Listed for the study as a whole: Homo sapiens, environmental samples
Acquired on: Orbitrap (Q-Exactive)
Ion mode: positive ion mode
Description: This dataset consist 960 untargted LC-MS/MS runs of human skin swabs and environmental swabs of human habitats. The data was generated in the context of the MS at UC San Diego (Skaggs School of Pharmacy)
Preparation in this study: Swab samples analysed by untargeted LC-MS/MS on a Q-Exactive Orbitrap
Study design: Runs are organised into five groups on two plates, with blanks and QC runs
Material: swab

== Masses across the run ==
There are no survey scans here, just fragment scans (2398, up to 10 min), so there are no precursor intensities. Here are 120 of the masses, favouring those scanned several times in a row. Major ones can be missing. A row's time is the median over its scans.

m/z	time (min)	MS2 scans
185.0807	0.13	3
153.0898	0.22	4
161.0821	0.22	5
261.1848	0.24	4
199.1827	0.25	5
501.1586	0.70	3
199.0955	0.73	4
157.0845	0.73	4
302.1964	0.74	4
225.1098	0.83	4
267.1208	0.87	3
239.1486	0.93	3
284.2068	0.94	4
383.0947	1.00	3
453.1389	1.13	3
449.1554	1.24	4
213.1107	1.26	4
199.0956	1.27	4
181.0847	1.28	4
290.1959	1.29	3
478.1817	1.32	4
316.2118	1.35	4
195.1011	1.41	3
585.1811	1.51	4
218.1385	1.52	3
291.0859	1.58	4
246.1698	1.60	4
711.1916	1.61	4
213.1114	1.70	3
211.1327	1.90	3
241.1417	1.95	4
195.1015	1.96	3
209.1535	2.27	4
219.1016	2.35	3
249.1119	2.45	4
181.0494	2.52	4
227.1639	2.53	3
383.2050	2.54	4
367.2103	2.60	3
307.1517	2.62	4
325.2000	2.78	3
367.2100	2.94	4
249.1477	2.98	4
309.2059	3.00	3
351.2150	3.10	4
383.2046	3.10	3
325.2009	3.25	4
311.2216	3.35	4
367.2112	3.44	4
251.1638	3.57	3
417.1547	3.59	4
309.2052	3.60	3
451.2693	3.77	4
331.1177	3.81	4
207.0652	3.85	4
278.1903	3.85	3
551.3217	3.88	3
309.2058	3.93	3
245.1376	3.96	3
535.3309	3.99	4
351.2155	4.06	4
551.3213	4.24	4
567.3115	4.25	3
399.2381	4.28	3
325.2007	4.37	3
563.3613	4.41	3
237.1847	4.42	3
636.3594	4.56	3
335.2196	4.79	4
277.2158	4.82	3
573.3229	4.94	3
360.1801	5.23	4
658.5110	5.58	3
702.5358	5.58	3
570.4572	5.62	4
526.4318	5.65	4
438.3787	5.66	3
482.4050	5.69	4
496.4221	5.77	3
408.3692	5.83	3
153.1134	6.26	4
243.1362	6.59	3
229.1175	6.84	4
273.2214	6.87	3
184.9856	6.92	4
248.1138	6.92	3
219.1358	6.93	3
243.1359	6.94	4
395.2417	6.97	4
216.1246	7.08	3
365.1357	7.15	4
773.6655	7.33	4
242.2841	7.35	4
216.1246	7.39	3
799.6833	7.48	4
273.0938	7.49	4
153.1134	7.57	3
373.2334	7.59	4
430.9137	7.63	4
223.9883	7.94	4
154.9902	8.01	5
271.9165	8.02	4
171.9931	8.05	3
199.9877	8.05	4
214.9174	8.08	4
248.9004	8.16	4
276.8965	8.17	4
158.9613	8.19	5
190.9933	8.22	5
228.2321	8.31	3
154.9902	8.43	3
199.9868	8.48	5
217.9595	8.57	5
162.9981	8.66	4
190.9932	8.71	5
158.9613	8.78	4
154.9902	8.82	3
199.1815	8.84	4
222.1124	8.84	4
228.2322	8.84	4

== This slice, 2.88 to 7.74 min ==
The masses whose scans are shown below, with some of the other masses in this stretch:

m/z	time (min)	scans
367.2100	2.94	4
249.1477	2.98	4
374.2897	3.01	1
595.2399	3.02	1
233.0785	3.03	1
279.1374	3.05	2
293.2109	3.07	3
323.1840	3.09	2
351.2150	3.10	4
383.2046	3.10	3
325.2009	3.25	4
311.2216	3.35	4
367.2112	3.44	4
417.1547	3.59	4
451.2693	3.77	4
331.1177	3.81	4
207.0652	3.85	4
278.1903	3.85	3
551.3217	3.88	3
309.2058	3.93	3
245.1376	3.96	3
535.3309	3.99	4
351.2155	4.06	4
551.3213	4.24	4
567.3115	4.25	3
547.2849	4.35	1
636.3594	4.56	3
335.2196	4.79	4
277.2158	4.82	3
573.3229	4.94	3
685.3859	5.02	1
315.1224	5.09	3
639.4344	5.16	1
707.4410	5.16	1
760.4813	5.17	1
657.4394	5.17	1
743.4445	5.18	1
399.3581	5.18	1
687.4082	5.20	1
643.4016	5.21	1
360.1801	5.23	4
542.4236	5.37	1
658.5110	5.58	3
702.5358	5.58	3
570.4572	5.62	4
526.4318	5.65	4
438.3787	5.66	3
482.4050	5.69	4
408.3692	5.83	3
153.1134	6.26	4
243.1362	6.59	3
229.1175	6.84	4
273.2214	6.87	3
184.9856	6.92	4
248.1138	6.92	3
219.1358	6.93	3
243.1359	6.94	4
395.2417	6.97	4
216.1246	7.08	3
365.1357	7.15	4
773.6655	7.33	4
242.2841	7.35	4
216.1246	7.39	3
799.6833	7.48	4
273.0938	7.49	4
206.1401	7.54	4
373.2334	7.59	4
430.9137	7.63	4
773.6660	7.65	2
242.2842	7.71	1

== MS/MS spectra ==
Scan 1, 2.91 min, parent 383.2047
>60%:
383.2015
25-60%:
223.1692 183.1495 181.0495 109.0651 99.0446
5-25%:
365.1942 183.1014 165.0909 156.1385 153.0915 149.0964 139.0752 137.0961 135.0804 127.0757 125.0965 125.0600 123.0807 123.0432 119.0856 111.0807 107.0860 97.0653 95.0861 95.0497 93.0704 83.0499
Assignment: Mass differences fit H2O to 365.1942. Low-mass fragments fit 156.1385 C9H18NO+, 153.0915 C9H13O2+, 149.0964 C10H13O+, 137.0961 C9H13O+, 127.0757 C7H11O2+, 125.0600 C7H9O2+, 119.0856 C9H11+, 111.0807 C7H11O+, 109.0651 C7H9O+, 107.0860 C8H11+, 99.0446 C5H7O2+, 97.0653 C6H9O+, 95.0861 C7H11+, 95.0497 C6H7O+, 93.0704 C7H9+. No formula scored well. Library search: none.

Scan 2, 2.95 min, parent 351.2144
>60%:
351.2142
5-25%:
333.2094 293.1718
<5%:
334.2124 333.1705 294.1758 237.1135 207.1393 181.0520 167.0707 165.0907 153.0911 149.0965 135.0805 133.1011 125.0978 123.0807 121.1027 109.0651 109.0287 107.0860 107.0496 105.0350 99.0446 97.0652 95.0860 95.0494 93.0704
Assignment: Ion C18H32NaO5+, likely [M+Na]+ of C18H32O5; structure open. This scan alone may not settle the call. Confidence 0.90.
Fragment ions:
351.2142 precursor
293.1718 C15H26NaO4+ loss of C3H6O
167.0707 C9H11O3+
165.0907 C10H13O2+
153.0911 C9H13O2+
149.0965 C10H13O+
133.1011 C10H13+
109.0651 C7H9O+
109.0287 C6H5O2+
107.0860 C8H11+
107.0496 C7H7O+
99.0446 C5H7O2+
97.0652 C6H9O+
95.0860 C7H11+
95.0494 C6H7O+
93.0704 C7H9+

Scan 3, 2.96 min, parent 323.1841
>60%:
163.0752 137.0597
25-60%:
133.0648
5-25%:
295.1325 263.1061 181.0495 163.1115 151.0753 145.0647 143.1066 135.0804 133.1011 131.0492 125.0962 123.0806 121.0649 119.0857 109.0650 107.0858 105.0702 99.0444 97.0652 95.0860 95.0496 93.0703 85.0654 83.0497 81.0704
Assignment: Ion C18H27O5+, likely [M+H]+ of C18H26O5; structure open. Confidence 0.80.
Fragment ions:
181.0495 C9H9O4+
163.1115 C11H15O+
163.0752 C10H11O2+
151.0753 C9H11O2+
145.0647 C10H9O+
143.1066 C8H15O2+
137.0597 C8H9O2+
133.1011 C10H13+
133.0648 C9H9O+
131.0492 C9H7O+
121.0649 C8H9O+
119.0857 C9H11+
109.0650 C7H9O+
107.0858 C8H11+
105.0702 C8H9+
99.0444 C5H7O2+
97.0652 C6H9O+
95.0860 C7H11+
95.0496 C6H7O+
93.0703 C7H9+
85.0654 C5H9O+
83.0497 C5H7O+
81.0704 C6H9+

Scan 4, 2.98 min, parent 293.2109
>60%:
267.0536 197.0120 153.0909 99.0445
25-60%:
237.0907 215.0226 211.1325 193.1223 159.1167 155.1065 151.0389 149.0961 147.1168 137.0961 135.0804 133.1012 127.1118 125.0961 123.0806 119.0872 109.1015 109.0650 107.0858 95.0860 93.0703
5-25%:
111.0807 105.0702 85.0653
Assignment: Tentative composition C18H29O3+. Confidence 0.63.
Fragment ions:
211.1325 C12H19O3+ loss of C6H10
193.1223 C12H17O2+
159.1167 C12H15+
155.1065 C9H15O2+
153.0909 C9H13O2+
151.0389 C8H7O3+
149.0961 C10H13O+
147.1168 C11H15+
137.0961 C9H13O+
133.1012 C10H13+
127.1118 C8H15O+
111.0807 C7H11O+
109.1015 C8H13+
109.0650 C7H9O+
107.0858 C8H11+
105.0702 C8H9+
99.0445 C5H7O2+
95.0860 C7H11+
93.0703 C7H9+
85.0653 C5H9O+

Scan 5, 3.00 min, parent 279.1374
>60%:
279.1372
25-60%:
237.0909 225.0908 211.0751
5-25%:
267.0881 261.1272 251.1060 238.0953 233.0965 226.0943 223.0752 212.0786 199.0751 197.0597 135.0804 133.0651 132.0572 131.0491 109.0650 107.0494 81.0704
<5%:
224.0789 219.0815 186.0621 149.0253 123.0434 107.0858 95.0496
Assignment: Ion C19H19O2+, likely [M+H]+ of C19H18O2; structure open. Confidence 0.77.
Possible structures (probability):
Oc1ccc2cc1Oc1ccc(cc1)CCC=CC=CC2 as [M+H]+: 0.25
Oc1ccc2cc1Oc1ccc(cc1)CCC=CC(O)CC2 as [M+H-H2O]+: 0.04
none of these: 0.71
Fragment ions:
279.1372 precursor
261.1272 C19H17O+ loss of H2O
251.1060 C17H15O2+ loss of C2H4
237.0909 C16H13O2+ loss of C3H6
233.0965 C17H13O+ loss of C2H6O
225.0908 C15H13O2+ loss of C4H6
223.0752 C15H11O2+ loss of C4H8
219.0815 C16H11O+ loss of C3H8O
211.0751 C14H11O2+ loss of C5H8
199.0751 C13H11O2+ loss of C6H8
197.0597 C13H9O2+ loss of C6H10
133.0651 C9H9O+
132.0572 C9H8O+•
131.0491 C9H7O+
123.0434 C7H7O2+
109.0650 C7H9O+
107.0858 C8H11+
107.0494 C7H7O+
95.0496 C6H7O+
81.0704 C6H9+

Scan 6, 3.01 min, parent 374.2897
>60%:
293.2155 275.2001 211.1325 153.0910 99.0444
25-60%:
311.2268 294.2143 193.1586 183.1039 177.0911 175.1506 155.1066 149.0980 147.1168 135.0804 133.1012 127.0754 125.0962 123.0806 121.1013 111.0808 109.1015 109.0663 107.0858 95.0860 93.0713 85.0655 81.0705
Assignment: Tentative composition C20H40NO5+. This spectrum alone may not be enough to confirm it. Confidence 0.52.
Fragment ions:
275.2001 C18H27O2+
193.1586 C13H21O+
177.0911 C11H13O2+
155.1066 C9H15O2+
153.0910 C9H13O2+
147.1168 C11H15+
133.1012 C10H13+
127.0754 C7H11O2+
111.0808 C7H11O+
109.1015 C8H13+
107.0858 C8H11+
99.0444 C5H7O2+
95.0860 C7H11+
85.0655 C5H9O+
81.0705 C6H9+

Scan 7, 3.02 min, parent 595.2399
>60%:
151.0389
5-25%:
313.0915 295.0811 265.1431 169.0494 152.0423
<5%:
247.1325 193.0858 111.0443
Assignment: Tentative composition C29H39O13+. Confidence 0.81.
Fragment ions:
313.0915 C14H17O8+
295.0811 C14H15O7+
265.1431 C15H21O4+
247.1325 C15H19O3+
193.0858 C11H13O3+
169.0494 C8H9O4+
151.0389 C8H7O3+
111.0443 C6H7O2+

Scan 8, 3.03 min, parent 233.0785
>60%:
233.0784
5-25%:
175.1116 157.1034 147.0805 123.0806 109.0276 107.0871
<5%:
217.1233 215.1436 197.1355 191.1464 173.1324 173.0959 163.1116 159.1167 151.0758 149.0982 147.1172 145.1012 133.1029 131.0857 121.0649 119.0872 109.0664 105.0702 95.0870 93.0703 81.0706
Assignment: Tentative composition C11H14NaO4+. This scan alone may not settle the call.

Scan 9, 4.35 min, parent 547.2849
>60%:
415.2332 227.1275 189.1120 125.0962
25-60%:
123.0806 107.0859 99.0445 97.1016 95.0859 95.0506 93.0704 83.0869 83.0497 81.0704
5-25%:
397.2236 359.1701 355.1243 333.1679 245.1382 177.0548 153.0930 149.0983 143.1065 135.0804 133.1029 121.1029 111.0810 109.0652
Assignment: Low-mass fragments fit 143.1065 C8H15O2+, 111.0810 C7H11O+, 109.0652 C7H9O+, 107.0859 C8H11+, 99.0445 C5H7O2+, 97.1016 C7H13+, 95.0859 C7H11+, 93.0704 C7H9+, 83.0497 C5H7O+, 81.0704 C6H9+. Tentative formulas, best first: C25H43N2O11+, score 0.15. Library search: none.

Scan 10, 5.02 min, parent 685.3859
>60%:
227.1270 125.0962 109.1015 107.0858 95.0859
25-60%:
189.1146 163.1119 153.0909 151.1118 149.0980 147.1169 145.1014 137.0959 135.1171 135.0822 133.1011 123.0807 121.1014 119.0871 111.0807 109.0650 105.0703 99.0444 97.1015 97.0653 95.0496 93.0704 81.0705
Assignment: Low-mass fragments fit 163.1119 C11H15O+, 151.1118 C10H15O+, 147.1169 C11H15+, 145.1014 C11H13+, 137.0959 C9H13O+, 135.1171 C10H15+, 133.1011 C10H13+, 111.0807 C7H11O+, 109.1015 C8H13+, 109.0650 C7H9O+, 107.0858 C8H11+, 105.0703 C8H9+, 99.0444 C5H7O2+, 97.1015 C7H13+, 97.0653 C6H9O+, 95.0859 C7H11+, 95.0496 C6H7O+, 93.0704 C7H9+, 81.0705 C6H9+. No formula scored well. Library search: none.

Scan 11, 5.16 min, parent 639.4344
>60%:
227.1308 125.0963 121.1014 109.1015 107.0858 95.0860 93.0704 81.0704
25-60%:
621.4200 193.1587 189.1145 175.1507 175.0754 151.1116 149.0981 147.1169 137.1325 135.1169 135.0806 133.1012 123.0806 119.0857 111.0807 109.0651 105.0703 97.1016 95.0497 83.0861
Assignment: Low-mass fragments fit 151.1116 C10H15O+, 147.1169 C11H15+, 137.1325 C10H17+, 135.1169 C10H15+, 133.1012 C10H13+, 119.0857 C9H11+, 111.0807 C7H11O+, 109.1015 C8H13+, 109.0651 C7H9O+, 107.0858 C8H11+, 105.0703 C8H9+, 97.1016 C7H13+, 95.0860 C7H11+, 95.0497 C6H7O+, 93.0704 C7H9+, 83.0861 C6H11+, 81.0704 C6H9+. Tentative formulas, best first: C31H64N2O9P+, score 0.28; C38H59N2O6+, score 0.13. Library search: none.

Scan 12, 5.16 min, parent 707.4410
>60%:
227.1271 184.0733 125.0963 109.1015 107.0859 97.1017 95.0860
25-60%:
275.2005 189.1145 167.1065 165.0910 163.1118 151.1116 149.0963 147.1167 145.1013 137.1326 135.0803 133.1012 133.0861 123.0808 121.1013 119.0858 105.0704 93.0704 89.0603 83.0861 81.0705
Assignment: Low-mass fragments fit 163.1118 C11H15O+, 151.1116 C10H15O+, 149.0963 C10H13O+, 147.1167 C11H15+, 145.1013 C11H13+, 137.1326 C10H17+, 133.1012 C10H13+, 133.0861 C6H13O3+, 119.0858 C9H11+, 109.1015 C8H13+, 107.0859 C8H11+, 105.0704 C8H9+, 97.1017 C7H13+, 95.0860 C7H11+, 93.0704 C7H9+, 89.0603 C4H9O2+, 83.0861 C6H11+, 81.0705 C6H9+. Commonly read as 133.0861 (polyethylene glycol unit), 89.0603 (polyethylene glycol unit), though other structures fit. No formula scored well. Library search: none.

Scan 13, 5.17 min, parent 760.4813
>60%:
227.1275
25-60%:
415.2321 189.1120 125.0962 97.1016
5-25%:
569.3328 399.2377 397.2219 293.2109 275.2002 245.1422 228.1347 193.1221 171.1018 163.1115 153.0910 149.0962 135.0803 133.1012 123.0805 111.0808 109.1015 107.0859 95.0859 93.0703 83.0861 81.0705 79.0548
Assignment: Ion C39H70NO13+, likely [M+NH4]+ of C39H66O13; structure open. Confidence 0.87.
Fragment ions:
569.3328 C30H49O10+
415.2321 C21H35O8+
399.2377 C21H35O7+
397.2219 C21H33O7+
293.2109 C18H29O3+
275.2002 C18H27O2+
245.1422 C15H19NO2+•
227.1275 C12H19O4+
193.1221 C12H17O2+
189.1120 C9H17O4+
171.1018 C9H15O3+
163.1115 C11H15O+
153.0910 C9H13O2+
149.0962 C10H13O+
133.1012 C10H13+
111.0808 C7H11O+
109.1015 C8H13+
107.0859 C8H11+
97.1016 C7H13+
95.0859 C7H11+
93.0703 C7H9+
83.0861 C6H11+
81.0705 C6H9+
79.0548 C6H7+

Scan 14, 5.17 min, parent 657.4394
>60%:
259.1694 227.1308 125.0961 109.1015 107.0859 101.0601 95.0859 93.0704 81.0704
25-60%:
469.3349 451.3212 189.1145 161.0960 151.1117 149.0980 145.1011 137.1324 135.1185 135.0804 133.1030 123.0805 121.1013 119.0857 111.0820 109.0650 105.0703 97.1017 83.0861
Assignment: Tentative composition C32H65O13+. This scan alone may not settle the call. Confidence 0.64.
Possible structures for C32H64O13 [M+H]+ (probability):
CCCCCCCCCC(=O)OCCOCCOCCOCCOCCOCCOCCOCCOCCOCCOCCO: 0.38
none of these: 0.62
Fragment ions:
259.1694 C17H23O2+
161.0960 C11H13O+
151.1117 C10H15O+
145.1011 C11H13+
137.1324 C10H17+
119.0857 C9H11+
109.1015 C8H13+
109.0650 C7H9O+
107.0859 C8H11+
105.0703 C8H9+
101.0601 C5H9O2+
97.1017 C7H13+
95.0859 C7H11+
93.0704 C7H9+
83.0861 C6H11+
81.0704 C6H9+

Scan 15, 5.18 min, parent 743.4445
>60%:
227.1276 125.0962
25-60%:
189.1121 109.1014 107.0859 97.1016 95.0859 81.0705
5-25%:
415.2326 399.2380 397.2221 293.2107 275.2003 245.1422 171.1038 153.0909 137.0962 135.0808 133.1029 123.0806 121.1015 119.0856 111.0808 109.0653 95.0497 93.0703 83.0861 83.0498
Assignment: Low-mass fragments fit 137.0962 C9H13O+, 119.0856 C9H11+, 111.0808 C7H11O+, 109.1014 C8H13+, 109.0653 C7H9O+, 107.0859 C8H11+, 97.1016 C7H13+, 95.0859 C7H11+, 95.0497 C6H7O+, 93.0703 C7H9+, 83.0861 C6H11+, 83.0498 C5H7O+, 81.0705 C6H9+. No formula scored well. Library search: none.

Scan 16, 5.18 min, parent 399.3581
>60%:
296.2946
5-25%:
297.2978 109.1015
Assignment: [M+H]+ of C23H46N2O3; probably pendecamaine, CCCCCCCCCCCCCCCC(=O)NCCC[N+](C)(C)CC(=O)[O-] or a near isomer. Confidence 0.79.
Fragment ions:
296.2946 C19H38NO+
109.1015 C8H13+

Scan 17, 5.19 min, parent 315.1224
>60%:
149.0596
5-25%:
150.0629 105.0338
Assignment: [M+H]+ of C18H18O5; probably Diethylene glycol dibenzoate, O=C(OCCOCCOC(=O)c1ccccc1)c1ccccc1 or a near isomer. Confidence 0.89.
Possible structures for C18H18O5 [M+H]+ (probability):
Diethylene glycol dibenzoate, O=C(OCCOCCOC(=O)c1ccccc1)c1ccccc1: 0.42
none of these: 0.58
Fragment ions:
149.0596 C9H9O2+
105.0338 C7H5O+

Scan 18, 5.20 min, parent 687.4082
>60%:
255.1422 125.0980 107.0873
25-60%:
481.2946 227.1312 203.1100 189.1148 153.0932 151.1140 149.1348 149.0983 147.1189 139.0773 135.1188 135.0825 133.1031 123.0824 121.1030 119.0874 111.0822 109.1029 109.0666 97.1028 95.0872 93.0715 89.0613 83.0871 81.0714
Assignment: Tentative composition C35H55N6O8+. This spectrum alone may not be enough to confirm it. Some main peaks are unassigned, so the spectrum may be mixed.

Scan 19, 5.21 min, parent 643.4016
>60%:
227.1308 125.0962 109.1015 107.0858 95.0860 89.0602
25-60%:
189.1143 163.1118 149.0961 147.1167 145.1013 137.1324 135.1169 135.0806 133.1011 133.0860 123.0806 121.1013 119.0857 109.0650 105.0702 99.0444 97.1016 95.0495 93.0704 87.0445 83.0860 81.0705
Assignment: Low-mass fragments fit 163.1118 C11H15O+, 149.0961 C10H13O+, 147.1167 C11H15+, 145.1013 C11H13+, 137.1324 C10H17+, 135.1169 C10H15+, 133.1011 C10H13+, 133.0860 C6H13O3+, 119.0857 C9H11+, 109.1015 C8H13+, 109.0650 C7H9O+, 107.0858 C8H11+, 105.0702 C8H9+, 99.0444 C5H7O2+, 97.1016 C7H13+, 95.0860 C7H11+, 95.0495 C6H7O+, 93.0704 C7H9+, 89.0602 C4H9O2+, 87.0445 C4H7O2+, 83.0860 C6H11+, 81.0705 C6H9+. Commonly read as 133.0860 (polyethylene glycol unit), 89.0602 (polyethylene glycol unit), though other structures fit. No formula scored well. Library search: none.

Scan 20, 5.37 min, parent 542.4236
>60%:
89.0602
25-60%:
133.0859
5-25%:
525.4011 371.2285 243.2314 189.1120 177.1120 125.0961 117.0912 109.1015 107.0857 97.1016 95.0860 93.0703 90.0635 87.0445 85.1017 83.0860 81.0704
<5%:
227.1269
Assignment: [M+NH4]+ of C27H56O9; a weak lead is CCCCCCCCCCCOCCOCCOCCOCCOCCOCCOCCOCCO or something close to it. Confidence 0.50.
Fragment ions:
525.4011 C27H57O9+ loss of NH3
371.2285 C16H35O9+
243.2314 C15H31O2+
189.1120 C9H17O4+
177.1120 C8H17O4+
133.0859 C6H13O3+
117.0912 C6H13O2+
109.1015 C8H13+
107.0857 C8H11+
97.1016 C7H13+
95.0860 C7H11+
93.0703 C7H9+
89.0602 C4H9O2+
87.0445 C4H7O2+
85.1017 C6H13+
83.0860 C6H11+
81.0704 C6H9+

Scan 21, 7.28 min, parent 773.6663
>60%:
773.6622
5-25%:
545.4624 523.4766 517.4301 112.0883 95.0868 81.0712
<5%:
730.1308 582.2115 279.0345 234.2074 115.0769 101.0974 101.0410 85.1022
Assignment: Tentative composition C49H89O6+. This scan alone may not settle the call.

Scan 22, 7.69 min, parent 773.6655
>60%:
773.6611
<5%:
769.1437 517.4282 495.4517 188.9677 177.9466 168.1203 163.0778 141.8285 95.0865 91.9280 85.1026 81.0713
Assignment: Tentative composition C47H90NaO6+. This scan alone may not settle the call.

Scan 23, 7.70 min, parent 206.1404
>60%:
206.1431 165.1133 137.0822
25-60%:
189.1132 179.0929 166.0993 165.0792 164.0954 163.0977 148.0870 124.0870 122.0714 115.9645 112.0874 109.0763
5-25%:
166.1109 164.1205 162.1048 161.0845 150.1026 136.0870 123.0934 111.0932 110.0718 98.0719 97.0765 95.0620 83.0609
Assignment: Mass differences fit NH3 to 189.1132. Tentative formulas, best first: C10H16N5+, score 0.68. Under C10H16N5+: peaks explained: 189.1132 C10H13N4+, 165.1133 C8H13N4+, 163.0977 C8H11N4+, 150.1026 C8H12N3+, 148.0870 C8H10N3+, 137.0822 C6H9N4+, 136.0870 C7H10N3+, 124.0870 C6H10N3+, 122.0714 C6H8N3+, 112.0874 C5H10N3+, 110.0718 C5H8N3+, 109.0763 C6H9N2+, 98.0719 C4H8N3+, 97.0765 C5H9N2+, 83.0609 C4H7N2+. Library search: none.

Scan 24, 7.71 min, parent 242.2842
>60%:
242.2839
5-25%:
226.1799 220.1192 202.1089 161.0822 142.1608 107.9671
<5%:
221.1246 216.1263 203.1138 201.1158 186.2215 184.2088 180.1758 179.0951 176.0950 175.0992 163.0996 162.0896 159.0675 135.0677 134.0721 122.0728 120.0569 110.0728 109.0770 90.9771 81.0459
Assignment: Tentative composition C16H36N+.

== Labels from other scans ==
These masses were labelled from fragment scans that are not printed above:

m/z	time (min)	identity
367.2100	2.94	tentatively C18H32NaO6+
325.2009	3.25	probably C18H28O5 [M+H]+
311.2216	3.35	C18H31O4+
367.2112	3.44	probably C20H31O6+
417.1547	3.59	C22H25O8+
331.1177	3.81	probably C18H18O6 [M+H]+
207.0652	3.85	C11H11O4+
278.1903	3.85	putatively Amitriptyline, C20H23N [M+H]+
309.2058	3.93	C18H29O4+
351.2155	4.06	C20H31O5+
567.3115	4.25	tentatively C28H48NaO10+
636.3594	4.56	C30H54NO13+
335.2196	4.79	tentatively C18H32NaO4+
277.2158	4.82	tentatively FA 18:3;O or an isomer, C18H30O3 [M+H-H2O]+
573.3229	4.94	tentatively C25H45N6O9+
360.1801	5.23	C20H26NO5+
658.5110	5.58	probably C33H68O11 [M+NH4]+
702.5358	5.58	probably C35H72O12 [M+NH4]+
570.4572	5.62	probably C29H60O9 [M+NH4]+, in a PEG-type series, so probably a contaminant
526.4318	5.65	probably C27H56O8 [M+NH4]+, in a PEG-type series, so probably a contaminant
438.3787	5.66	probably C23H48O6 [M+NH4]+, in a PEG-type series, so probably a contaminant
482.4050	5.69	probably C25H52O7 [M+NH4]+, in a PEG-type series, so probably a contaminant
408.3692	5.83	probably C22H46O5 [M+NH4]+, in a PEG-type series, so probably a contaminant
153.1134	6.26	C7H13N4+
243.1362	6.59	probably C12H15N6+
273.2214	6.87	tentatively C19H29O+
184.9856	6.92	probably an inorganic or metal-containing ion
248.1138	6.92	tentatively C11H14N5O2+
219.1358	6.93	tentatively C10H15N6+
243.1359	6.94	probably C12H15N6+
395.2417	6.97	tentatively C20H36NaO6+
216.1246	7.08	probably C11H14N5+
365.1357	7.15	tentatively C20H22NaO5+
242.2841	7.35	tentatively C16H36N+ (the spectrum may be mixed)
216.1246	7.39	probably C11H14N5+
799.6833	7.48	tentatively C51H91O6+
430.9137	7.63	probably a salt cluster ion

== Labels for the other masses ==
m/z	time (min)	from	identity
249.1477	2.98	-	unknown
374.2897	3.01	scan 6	tentatively C20H40NO5+
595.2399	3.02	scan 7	tentatively C29H39O13+
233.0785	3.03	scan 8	tentatively C11H14NaO4+
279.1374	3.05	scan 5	probably C19H18O2 [M+H]+
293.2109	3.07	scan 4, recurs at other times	tentatively C18H29O3+ (perhaps background, or a peak's tail)
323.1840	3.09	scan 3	probably C18H26O5 [M+H]+
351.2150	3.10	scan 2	probably C18H32O5 [M+Na]+
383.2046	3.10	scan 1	unknown
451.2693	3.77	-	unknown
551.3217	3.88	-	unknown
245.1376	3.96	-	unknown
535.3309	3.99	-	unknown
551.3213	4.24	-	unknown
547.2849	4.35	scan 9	unknown
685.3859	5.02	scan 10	unknown
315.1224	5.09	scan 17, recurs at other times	likely Diethylene glycol dibenzoate or an isomer, C18H18O5 [M+H]+, usually a lab contaminant (perhaps background, or a peak's tail)
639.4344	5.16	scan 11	unknown
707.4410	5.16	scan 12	unknown
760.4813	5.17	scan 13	probably C39H66O13 [M+NH4]+
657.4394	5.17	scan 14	tentatively C32H65O13+
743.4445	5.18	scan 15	unknown
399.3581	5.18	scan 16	likely pendecamaine or an isomer, C23H46N2O3 [M+H]+, usually a lab contaminant
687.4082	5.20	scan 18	tentatively C35H55N6O8+ (the spectrum may be mixed)
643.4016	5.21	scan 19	unknown
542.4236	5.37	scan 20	tentatively CCCCCCCCCCCOCCOCCOCCOCCOCCOCCOCCOCCO or an isomer, C27H56O9 [M+NH4]+, usually a lab contaminant
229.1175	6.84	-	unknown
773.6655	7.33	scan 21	tentatively C49H89O6+
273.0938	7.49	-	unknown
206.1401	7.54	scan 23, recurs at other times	unknown (perhaps background, or a peak's tail)
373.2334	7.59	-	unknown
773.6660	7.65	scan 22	tentatively C47H90NaO6+
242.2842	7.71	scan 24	tentatively C16H36N+